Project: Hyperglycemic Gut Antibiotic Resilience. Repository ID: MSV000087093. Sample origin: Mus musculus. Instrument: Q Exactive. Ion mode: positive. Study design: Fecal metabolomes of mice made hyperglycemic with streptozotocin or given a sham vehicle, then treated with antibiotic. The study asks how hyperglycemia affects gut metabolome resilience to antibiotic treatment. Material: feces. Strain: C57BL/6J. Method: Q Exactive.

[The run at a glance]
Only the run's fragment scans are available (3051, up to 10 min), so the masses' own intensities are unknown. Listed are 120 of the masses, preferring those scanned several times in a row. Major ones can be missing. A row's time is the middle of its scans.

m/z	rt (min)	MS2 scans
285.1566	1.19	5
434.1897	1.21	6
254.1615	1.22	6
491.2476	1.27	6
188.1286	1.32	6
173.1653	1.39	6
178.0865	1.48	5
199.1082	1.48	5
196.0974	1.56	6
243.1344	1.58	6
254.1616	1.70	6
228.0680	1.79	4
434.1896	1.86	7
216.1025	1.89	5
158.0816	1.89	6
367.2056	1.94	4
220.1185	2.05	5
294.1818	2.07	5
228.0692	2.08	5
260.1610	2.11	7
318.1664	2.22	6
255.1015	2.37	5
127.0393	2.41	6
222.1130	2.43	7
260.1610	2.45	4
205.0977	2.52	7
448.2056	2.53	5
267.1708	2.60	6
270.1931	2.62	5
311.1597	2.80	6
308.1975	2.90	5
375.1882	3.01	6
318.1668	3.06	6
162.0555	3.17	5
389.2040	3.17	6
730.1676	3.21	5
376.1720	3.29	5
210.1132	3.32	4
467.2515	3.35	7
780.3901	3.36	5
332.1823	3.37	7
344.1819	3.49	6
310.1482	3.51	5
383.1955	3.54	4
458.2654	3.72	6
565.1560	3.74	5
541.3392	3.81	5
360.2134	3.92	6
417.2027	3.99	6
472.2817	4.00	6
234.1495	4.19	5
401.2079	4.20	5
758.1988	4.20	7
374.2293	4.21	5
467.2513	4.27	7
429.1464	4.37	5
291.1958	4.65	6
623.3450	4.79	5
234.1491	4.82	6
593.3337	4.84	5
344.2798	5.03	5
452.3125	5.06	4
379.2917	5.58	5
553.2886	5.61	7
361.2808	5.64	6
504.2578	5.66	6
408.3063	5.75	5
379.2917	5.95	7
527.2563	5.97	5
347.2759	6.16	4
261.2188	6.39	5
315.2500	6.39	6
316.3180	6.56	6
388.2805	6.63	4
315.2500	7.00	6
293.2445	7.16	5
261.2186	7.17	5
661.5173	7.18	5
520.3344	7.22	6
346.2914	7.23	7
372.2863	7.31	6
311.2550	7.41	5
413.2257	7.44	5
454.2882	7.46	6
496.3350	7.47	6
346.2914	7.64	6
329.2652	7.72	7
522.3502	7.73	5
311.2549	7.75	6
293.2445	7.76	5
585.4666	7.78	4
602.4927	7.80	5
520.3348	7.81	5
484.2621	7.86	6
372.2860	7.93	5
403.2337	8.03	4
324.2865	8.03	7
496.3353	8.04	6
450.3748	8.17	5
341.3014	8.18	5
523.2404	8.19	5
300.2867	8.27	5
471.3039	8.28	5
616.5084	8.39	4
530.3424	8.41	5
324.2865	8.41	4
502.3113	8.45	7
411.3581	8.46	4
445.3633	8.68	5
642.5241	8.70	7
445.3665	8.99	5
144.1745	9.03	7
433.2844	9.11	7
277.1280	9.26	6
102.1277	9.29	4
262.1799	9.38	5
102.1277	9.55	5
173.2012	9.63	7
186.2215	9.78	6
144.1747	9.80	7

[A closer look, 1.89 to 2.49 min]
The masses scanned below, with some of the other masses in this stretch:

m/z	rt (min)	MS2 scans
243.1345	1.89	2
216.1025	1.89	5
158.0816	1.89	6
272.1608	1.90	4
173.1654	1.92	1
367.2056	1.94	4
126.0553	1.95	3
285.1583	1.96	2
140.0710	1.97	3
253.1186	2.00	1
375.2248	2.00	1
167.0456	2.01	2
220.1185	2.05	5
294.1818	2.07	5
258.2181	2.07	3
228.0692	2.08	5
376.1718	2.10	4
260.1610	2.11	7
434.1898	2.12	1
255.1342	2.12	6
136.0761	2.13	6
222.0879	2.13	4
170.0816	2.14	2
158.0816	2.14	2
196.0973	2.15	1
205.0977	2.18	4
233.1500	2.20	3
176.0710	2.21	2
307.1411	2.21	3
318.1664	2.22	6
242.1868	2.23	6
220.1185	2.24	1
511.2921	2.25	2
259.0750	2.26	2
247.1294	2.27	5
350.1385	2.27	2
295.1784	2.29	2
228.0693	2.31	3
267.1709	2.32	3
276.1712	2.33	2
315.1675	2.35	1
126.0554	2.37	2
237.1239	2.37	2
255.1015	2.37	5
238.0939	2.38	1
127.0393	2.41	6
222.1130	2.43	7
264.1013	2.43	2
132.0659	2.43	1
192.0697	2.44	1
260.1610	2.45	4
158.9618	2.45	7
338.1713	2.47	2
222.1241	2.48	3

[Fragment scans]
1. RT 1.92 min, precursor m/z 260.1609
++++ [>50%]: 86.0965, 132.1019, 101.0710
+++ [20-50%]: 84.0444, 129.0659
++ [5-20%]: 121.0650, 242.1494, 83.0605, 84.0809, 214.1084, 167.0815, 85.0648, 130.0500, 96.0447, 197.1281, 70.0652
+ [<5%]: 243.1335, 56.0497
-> Assigned product ions: 132.1019 C6H14NO2+, 129.0659 C5H9N2O2+, 121.0650 C8H9O+, 101.0710 C4H9N2O+, 86.0965 C5H12N+, 84.0444 C4H6NO+. Ion C11H22N3O4+, likely [M+H]+ of C11H21N3O4; structure open. Class: Carboxylic acids and derivatives.
Ranked candidates for C11H21N3O4 [M+H]+: Gln-Ile, CCC(C)C(NC(=O)C(N)CCC(N)=O)C(=O)O, p=13% | Gln-Leu, CC(C)CC(NC(=O)C(N)CCC(N)=O)C(=O)O, p=4% | not listed, p=83%

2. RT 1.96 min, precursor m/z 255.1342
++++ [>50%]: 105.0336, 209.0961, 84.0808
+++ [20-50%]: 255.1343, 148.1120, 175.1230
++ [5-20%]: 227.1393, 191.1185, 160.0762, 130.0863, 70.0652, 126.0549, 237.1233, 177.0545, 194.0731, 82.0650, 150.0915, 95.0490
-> The ion is C12H19N2O4+. Class: Carboxylic acids and derivatives.
Ranked candidates for C12H18N2O4 [M+H]+: Pyridosine, Cc1cc(=O)c(O)cn1CCCCC(N)C(=O)O, p=6% | pyrraline, NC(CCCCn1c(C=O)ccc1CO)C(=O)O, p=4% | 2-acetamido-6-(5-oxo-2H-pyrrol-1-yl)hexanoic acid, CC(=O)NC(CCCCN1CC=CC1=O)C(=O)O, p=4% | not listed, p=86%

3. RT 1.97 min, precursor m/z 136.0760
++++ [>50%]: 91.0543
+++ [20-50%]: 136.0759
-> The ion is C8H10NO+.

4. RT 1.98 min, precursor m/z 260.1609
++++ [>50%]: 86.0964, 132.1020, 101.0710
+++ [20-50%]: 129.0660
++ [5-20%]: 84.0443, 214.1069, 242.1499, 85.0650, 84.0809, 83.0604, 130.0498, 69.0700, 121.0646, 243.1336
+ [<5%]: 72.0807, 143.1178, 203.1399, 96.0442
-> Ion C11H22N3O4+, likely [M+H]+ of C11H21N3O4; structure open. Class: Carboxylic acids and derivatives.

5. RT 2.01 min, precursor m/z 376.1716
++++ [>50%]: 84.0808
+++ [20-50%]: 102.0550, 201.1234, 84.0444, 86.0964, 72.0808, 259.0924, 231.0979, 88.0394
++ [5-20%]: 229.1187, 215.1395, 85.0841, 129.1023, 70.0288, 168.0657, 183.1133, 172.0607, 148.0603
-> Assigned product ions: 201.1234 C9H17N2O3+, 102.0550 C4H8NO2+, 84.0808 C5H10N+, 84.0444 C4H6NO+. Ion C15H26N3O8+, likely [M+H]+ of C15H25N3O8; structure open. Class: Polypeptides.

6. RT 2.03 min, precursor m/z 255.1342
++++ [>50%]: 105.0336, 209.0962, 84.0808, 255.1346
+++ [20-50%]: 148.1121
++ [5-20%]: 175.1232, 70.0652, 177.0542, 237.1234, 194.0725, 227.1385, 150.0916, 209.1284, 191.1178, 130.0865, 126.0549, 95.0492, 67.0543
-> Fragment formulas: 175.1232 C11H15N2+, 148.1121 C10H14N+, 105.0336 C7H5O+, 84.0808 C5H10N+. The ion is C12H19N2O4+. May be an in-source fragment.

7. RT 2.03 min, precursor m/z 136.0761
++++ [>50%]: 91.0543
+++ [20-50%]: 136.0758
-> The ion is C8H10NO+.

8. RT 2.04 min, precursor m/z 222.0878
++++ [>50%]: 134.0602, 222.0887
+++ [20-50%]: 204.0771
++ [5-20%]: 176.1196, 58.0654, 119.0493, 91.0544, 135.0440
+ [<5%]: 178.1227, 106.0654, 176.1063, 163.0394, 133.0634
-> Fragments: 204.0771 C10H10N3O2+, 134.0602 C8H8NO+. Ion C10H12N3O3+, likely [M+H]+ of C10H11N3O3; structure open.

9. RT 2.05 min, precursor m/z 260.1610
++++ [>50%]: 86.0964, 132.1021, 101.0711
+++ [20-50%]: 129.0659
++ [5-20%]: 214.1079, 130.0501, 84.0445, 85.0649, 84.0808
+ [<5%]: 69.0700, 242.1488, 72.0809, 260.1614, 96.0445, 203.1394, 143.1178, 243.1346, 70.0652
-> Ion C11H22N3O4+, likely [M+H]+ of C11H21N3O4; structure open. Class: Carboxylic acids and derivatives.

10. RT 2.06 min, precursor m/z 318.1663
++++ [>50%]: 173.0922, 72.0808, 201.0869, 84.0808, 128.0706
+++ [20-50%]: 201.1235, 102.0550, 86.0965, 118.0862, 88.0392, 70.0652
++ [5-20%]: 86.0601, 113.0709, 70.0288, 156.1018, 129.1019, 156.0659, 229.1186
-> Ion C13H24N3O6+, likely [M+H]+ of C13H23N3O6; structure open.

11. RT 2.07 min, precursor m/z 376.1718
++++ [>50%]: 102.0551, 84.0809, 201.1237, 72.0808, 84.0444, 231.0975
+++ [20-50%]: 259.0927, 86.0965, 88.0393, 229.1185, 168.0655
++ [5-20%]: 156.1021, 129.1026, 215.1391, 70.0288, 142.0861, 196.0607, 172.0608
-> Assigned ions: 102.0551 C4H8NO2+, 84.0809 C5H10N+. [M+H]+ of C15H25N3O8; a weak lead is Glu-Glu-Val, CC(C)C(NC(=O)C(CCC(=O)O)NC(=O)C(N)CCC(=O)O)C(=O)O or something close to it.

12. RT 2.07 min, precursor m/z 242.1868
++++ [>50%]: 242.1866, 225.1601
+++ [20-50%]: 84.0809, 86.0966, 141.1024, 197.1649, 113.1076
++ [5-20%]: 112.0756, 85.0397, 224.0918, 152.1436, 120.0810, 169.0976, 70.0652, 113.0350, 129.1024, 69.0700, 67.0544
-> Peaks explained: 225.1601 C12H21N2O2+, 86.0966 C5H12N+, 84.0809 C5H10N+. Ion C12H24N3O2+, likely [M+H]+ of C12H23N3O2; structure open.

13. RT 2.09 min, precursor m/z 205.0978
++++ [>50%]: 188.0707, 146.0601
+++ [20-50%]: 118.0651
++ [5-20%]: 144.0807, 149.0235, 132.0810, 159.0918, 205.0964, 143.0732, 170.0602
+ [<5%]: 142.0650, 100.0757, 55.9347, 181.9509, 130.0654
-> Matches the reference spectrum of Tryptophan. Formula C11H12N2O2, ion [M+H]+, structure NC(Cc1c[nH]c2ccccc12)C(=O)O. Stereochemistry is not determined. (Organoheterocyclic compounds / Indoles and derivatives)

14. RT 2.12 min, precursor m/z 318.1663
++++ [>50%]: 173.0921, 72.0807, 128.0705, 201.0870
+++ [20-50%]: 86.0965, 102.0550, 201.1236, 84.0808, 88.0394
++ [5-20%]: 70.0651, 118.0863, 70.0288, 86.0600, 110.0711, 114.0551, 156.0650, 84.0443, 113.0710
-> Ion C13H24N3O6+, likely [M+H]+ of C13H23N3O6; structure open.

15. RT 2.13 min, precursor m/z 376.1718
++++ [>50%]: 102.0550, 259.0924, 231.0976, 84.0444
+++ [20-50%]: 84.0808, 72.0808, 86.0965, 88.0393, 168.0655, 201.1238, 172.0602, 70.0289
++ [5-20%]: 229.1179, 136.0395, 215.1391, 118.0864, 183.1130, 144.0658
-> Ion C15H26N3O8+, likely [M+H]+ of C15H25N3O8; structure open.

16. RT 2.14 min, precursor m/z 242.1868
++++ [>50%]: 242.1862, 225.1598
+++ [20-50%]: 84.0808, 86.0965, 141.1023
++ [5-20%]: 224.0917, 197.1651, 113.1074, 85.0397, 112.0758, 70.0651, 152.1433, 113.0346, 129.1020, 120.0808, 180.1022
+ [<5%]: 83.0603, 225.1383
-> Ion C12H24N3O2+, likely [M+H]+ of C12H23N3O2; structure open.

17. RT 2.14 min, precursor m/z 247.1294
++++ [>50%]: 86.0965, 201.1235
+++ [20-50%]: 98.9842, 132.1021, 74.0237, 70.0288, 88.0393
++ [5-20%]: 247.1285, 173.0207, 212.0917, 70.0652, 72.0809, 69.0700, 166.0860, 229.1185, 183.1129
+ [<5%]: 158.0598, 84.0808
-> Assigned product ions: 201.1235 C9H17N2O3+, 132.1021 C6H14NO2+, 86.0965 C5H12N+. Ion C10H19N2O5+, likely [M+H]+ of C10H18N2O5; structure open.
Ranked candidates for C10H18N2O5 [M+H]+: beta-Aspartylleucine, CC(C)CC(NC(=O)CC(N)C(=O)O)C(=O)O, p=43% | Asp-Ile, CCC(C)C(NC(=O)C(N)CC(=O)O)C(=O)O, p=3% | not listed, p=54%

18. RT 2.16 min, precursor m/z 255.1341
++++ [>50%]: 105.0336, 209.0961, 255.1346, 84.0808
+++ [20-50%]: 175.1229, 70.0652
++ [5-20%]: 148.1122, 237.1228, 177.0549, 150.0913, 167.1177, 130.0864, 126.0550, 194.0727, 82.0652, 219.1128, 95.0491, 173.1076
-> Ion C12H19N2O4+, likely [M+H]+ of C12H18N2O4; structure open.

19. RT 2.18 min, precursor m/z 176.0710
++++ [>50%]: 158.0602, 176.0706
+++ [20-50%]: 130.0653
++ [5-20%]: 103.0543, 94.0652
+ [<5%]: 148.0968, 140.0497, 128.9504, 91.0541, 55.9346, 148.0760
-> Fragment formulas: 158.0602 C10H8NO+, 130.0653 C9H8N+. Ion C10H10NO2+, likely [M+H]+ of C10H9NO2; structure open.

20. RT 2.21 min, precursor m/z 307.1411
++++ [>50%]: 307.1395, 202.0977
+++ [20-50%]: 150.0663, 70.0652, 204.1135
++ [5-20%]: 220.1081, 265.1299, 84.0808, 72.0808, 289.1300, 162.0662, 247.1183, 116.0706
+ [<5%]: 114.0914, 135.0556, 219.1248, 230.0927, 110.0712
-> Candidate ion formulas, none certain: C14H19N4O4+ 0.49. Mass differences fit C2H2O to 265.1299. Low-mass fragments fit 116.0706 C5H10NO2+, 84.0808 C5H10N+, 72.0808 C4H10N+, 70.0652 C4H8N+. Often a marker: 70.0652 (proline immonium); isomers are possible.

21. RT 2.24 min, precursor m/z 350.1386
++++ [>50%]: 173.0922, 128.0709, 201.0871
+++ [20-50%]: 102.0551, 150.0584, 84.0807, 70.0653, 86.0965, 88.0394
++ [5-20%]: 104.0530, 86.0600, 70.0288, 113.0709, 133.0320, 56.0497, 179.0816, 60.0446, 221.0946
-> [M+H]+ of C13H23N3O6S; a weak lead is Glu-Ala-Met, CSCCC(NC(=O)C(C)NC(=O)C(N)CCC(=O)O)C(=O)O or something close to it.

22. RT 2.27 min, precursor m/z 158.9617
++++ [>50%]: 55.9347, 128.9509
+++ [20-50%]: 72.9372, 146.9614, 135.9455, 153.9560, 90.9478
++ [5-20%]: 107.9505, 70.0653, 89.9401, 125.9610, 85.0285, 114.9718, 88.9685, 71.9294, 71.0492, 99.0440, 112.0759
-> Likely salt cluster ion.

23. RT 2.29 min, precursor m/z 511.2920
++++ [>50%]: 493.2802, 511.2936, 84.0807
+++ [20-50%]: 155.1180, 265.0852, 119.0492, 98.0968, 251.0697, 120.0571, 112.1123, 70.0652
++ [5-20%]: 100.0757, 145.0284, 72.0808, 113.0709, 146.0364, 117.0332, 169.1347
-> Assigned ions: 493.2802 C28H37N4O4+, 84.0807 C5H10N+. Ion C28H39N4O5+, likely [M+H]+ of C28H38N4O5; structure open.

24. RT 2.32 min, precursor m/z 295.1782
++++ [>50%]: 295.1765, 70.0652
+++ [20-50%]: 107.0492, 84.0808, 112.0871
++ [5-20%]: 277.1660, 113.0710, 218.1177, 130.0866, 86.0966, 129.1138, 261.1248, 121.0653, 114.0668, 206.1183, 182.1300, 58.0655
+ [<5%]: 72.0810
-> Candidate ion formulas, none certain: C14H23N4O3+ 0.79. Top candidate: [M+H]+ of C14H22N4O3. Under C14H23N4O3+: fragments: 277.1660 C14H21N4O2+, 113.0710 C5H9N2O+, 112.0871 C5H10N3+, 107.0492 C7H7O+, 84.0808 C5H10N+, 70.0652 C4H8N+. Mass differences fit H2O to 277.1660.

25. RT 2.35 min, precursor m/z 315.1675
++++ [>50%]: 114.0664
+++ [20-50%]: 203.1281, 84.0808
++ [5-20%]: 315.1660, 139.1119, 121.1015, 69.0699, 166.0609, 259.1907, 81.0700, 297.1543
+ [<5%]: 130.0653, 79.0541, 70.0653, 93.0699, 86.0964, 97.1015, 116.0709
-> Candidate ion formulas, none certain: C13H23N4O5+ 0.30; C18H23N2O3+ 0.12. Low-mass fragments fit 84.0808 C5H10N+, 69.0699 C5H9+. Often a marker: 84.0808 (lysine or pipecolate immonium); isomers are possible.

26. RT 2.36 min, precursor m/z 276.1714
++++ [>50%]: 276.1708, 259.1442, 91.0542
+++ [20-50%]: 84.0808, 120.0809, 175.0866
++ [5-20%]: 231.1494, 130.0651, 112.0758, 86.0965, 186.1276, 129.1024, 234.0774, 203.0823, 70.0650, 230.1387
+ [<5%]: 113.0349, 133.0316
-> Ion C15H22N3O2+, likely [M+H]+ of C15H21N3O2; structure open. Class: Carboxylic acids and derivatives.
Ranked candidates for C15H21N3O2 [M+H]+: 3-(4-aminobutyl)-6-benzylpiperazine-2,5-dione, NCCCCC1NC(=O)C(Cc2ccccc2)NC1=O, p=17% | CC(C)(N)CC1NC(=O)C(Cc2ccccc2)NC1=O (in silico), p=5% | not listed, p=78%

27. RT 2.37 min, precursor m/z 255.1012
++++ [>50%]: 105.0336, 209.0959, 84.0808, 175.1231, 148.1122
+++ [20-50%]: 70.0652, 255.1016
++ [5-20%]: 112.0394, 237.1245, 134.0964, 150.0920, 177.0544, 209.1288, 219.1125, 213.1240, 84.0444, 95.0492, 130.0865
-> Mass differences fit CH2O2 to 209.0959, C6H6 to 177.0544. Low-mass fragments fit 84.0808 C5H10N+, 70.0652 C4H8N+. Often a marker: 84.0808 (lysine or pipecolate immonium), 70.0652 (proline immonium); isomers are possible.

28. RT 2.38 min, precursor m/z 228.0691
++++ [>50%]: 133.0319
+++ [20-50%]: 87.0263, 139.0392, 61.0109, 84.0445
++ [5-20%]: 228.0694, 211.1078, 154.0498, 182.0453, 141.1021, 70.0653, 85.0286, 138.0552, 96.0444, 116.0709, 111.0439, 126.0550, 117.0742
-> Ion formula probably C10H14NO3S+.
Ranked candidates for C10H14NO3S [M]+: CSCCC(C(=O)O)[n+]1cccc(O)c1 (in silico), p=21% | not listed, p=79%

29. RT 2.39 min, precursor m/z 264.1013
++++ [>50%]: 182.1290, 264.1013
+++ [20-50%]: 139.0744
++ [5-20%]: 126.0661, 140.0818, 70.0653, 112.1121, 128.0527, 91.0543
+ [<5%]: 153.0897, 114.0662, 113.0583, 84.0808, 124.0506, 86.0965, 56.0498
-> Candidate ion formulas, none certain: C9H18N3O4S+ 0.12. Low-mass fragments fit 112.1121 C7H14N+, 70.0653 C4H8N+.

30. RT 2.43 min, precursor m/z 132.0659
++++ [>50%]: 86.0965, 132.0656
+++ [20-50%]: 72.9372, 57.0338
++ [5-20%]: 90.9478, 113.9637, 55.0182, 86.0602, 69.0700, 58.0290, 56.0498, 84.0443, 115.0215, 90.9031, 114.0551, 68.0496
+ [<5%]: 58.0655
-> Ion C5H10NO3+, likely [M+H]+ of C5H9NO3; structure open. Much of the strong signal is not assigned to this ion.

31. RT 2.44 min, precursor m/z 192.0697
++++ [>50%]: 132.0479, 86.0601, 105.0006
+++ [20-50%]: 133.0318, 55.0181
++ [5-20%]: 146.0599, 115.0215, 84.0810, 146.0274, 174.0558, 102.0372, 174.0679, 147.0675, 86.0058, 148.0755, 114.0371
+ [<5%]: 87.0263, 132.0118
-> Likely 3-(2-acetamidoethylsulfanyl)propanoic acid, CC(=O)NCCSCCC(=O)O (C7H13NO3S, [M+H]+). Class: Carboxylic acids and derivatives.
Ranked candidates for C7H13NO3S [M+H]+: 3-(2-acetamidoethylsulfanyl)propanoic acid, CC(=O)NCCSCCC(=O)O, p=72% | not listed, p=28%

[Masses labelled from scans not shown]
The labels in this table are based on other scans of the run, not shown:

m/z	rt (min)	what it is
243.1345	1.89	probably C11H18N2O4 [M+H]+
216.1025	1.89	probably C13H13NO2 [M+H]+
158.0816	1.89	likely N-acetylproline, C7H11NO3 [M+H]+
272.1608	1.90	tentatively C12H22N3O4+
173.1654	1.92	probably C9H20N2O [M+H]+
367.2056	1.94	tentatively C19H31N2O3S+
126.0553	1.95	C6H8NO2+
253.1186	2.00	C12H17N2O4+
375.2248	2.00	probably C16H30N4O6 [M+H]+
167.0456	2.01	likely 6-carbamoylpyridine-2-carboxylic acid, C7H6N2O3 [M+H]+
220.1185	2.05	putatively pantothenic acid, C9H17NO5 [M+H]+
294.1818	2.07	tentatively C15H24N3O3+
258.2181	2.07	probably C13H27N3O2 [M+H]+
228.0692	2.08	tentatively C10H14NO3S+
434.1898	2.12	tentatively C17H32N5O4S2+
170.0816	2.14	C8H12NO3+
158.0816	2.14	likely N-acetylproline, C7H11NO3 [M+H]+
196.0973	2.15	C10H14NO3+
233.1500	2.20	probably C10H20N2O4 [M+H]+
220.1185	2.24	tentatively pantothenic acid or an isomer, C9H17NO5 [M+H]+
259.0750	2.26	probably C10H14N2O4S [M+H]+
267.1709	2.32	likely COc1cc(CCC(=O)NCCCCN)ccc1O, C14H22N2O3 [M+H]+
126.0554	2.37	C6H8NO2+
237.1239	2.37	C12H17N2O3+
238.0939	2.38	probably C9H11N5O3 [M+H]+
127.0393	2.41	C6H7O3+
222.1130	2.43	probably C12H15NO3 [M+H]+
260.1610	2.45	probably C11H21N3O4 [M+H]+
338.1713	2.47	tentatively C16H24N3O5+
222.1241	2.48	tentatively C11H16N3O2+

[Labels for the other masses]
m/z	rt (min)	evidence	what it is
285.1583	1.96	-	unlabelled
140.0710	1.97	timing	probably [M+H-H2O]+ of the molecule that gives 158.0816 (likely N-acetylproline)
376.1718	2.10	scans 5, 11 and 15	tentatively Glu-Glu-Val or an isomer, C15H25N3O8 [M+H]+
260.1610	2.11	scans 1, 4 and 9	probably C11H21N3O4 [M+H]+
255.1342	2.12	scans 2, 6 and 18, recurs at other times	probably C12H18N2O4 [M+H]+ (perhaps background, or a peak's tail)
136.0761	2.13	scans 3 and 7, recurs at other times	C8H10NO+ (perhaps background, or a peak's tail)
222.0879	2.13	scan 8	probably C10H11N3O3 [M+H]+
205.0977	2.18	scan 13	putatively Tryptophan, C11H12N2O2 [M+H]+
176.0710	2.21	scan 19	probably C10H9NO2 [M+H]+
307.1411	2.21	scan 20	unlabelled
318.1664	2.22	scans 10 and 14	probably C13H23N3O6 [M+H]+
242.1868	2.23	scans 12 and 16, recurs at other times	probably C12H23N3O2 [M+H]+ (perhaps background, or a peak's tail)
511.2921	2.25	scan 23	probably C28H38N4O5 [M+H]+
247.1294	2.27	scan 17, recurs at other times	probably C10H18N2O5 [M+H]+ (perhaps background, or a peak's tail)
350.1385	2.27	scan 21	tentatively Glu-Ala-Met or an isomer, C13H23N3O6S [M+H]+
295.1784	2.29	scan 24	unlabelled
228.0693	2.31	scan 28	tentatively C10H14NO3S+
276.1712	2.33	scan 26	probably C15H21N3O2 [M+H]+
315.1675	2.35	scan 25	unlabelled
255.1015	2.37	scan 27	unlabelled
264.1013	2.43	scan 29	unlabelled
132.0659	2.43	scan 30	probably C5H9NO3 [M+H]+ (the spectrum may be mixed)
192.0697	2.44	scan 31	likely 3-(2-acetamidoethylsulfanyl)propanoic acid, C7H13NO3S [M+H]+
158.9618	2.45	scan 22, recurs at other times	probably a salt cluster ion (perhaps background, or a peak's tail)

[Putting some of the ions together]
- At 1.89 min, 2 masses probably come from one molecule, likely N-acetylproline (C7H11NO3): 158.0816 [M+H]+ and 140.0710 [M+H-H2O]+.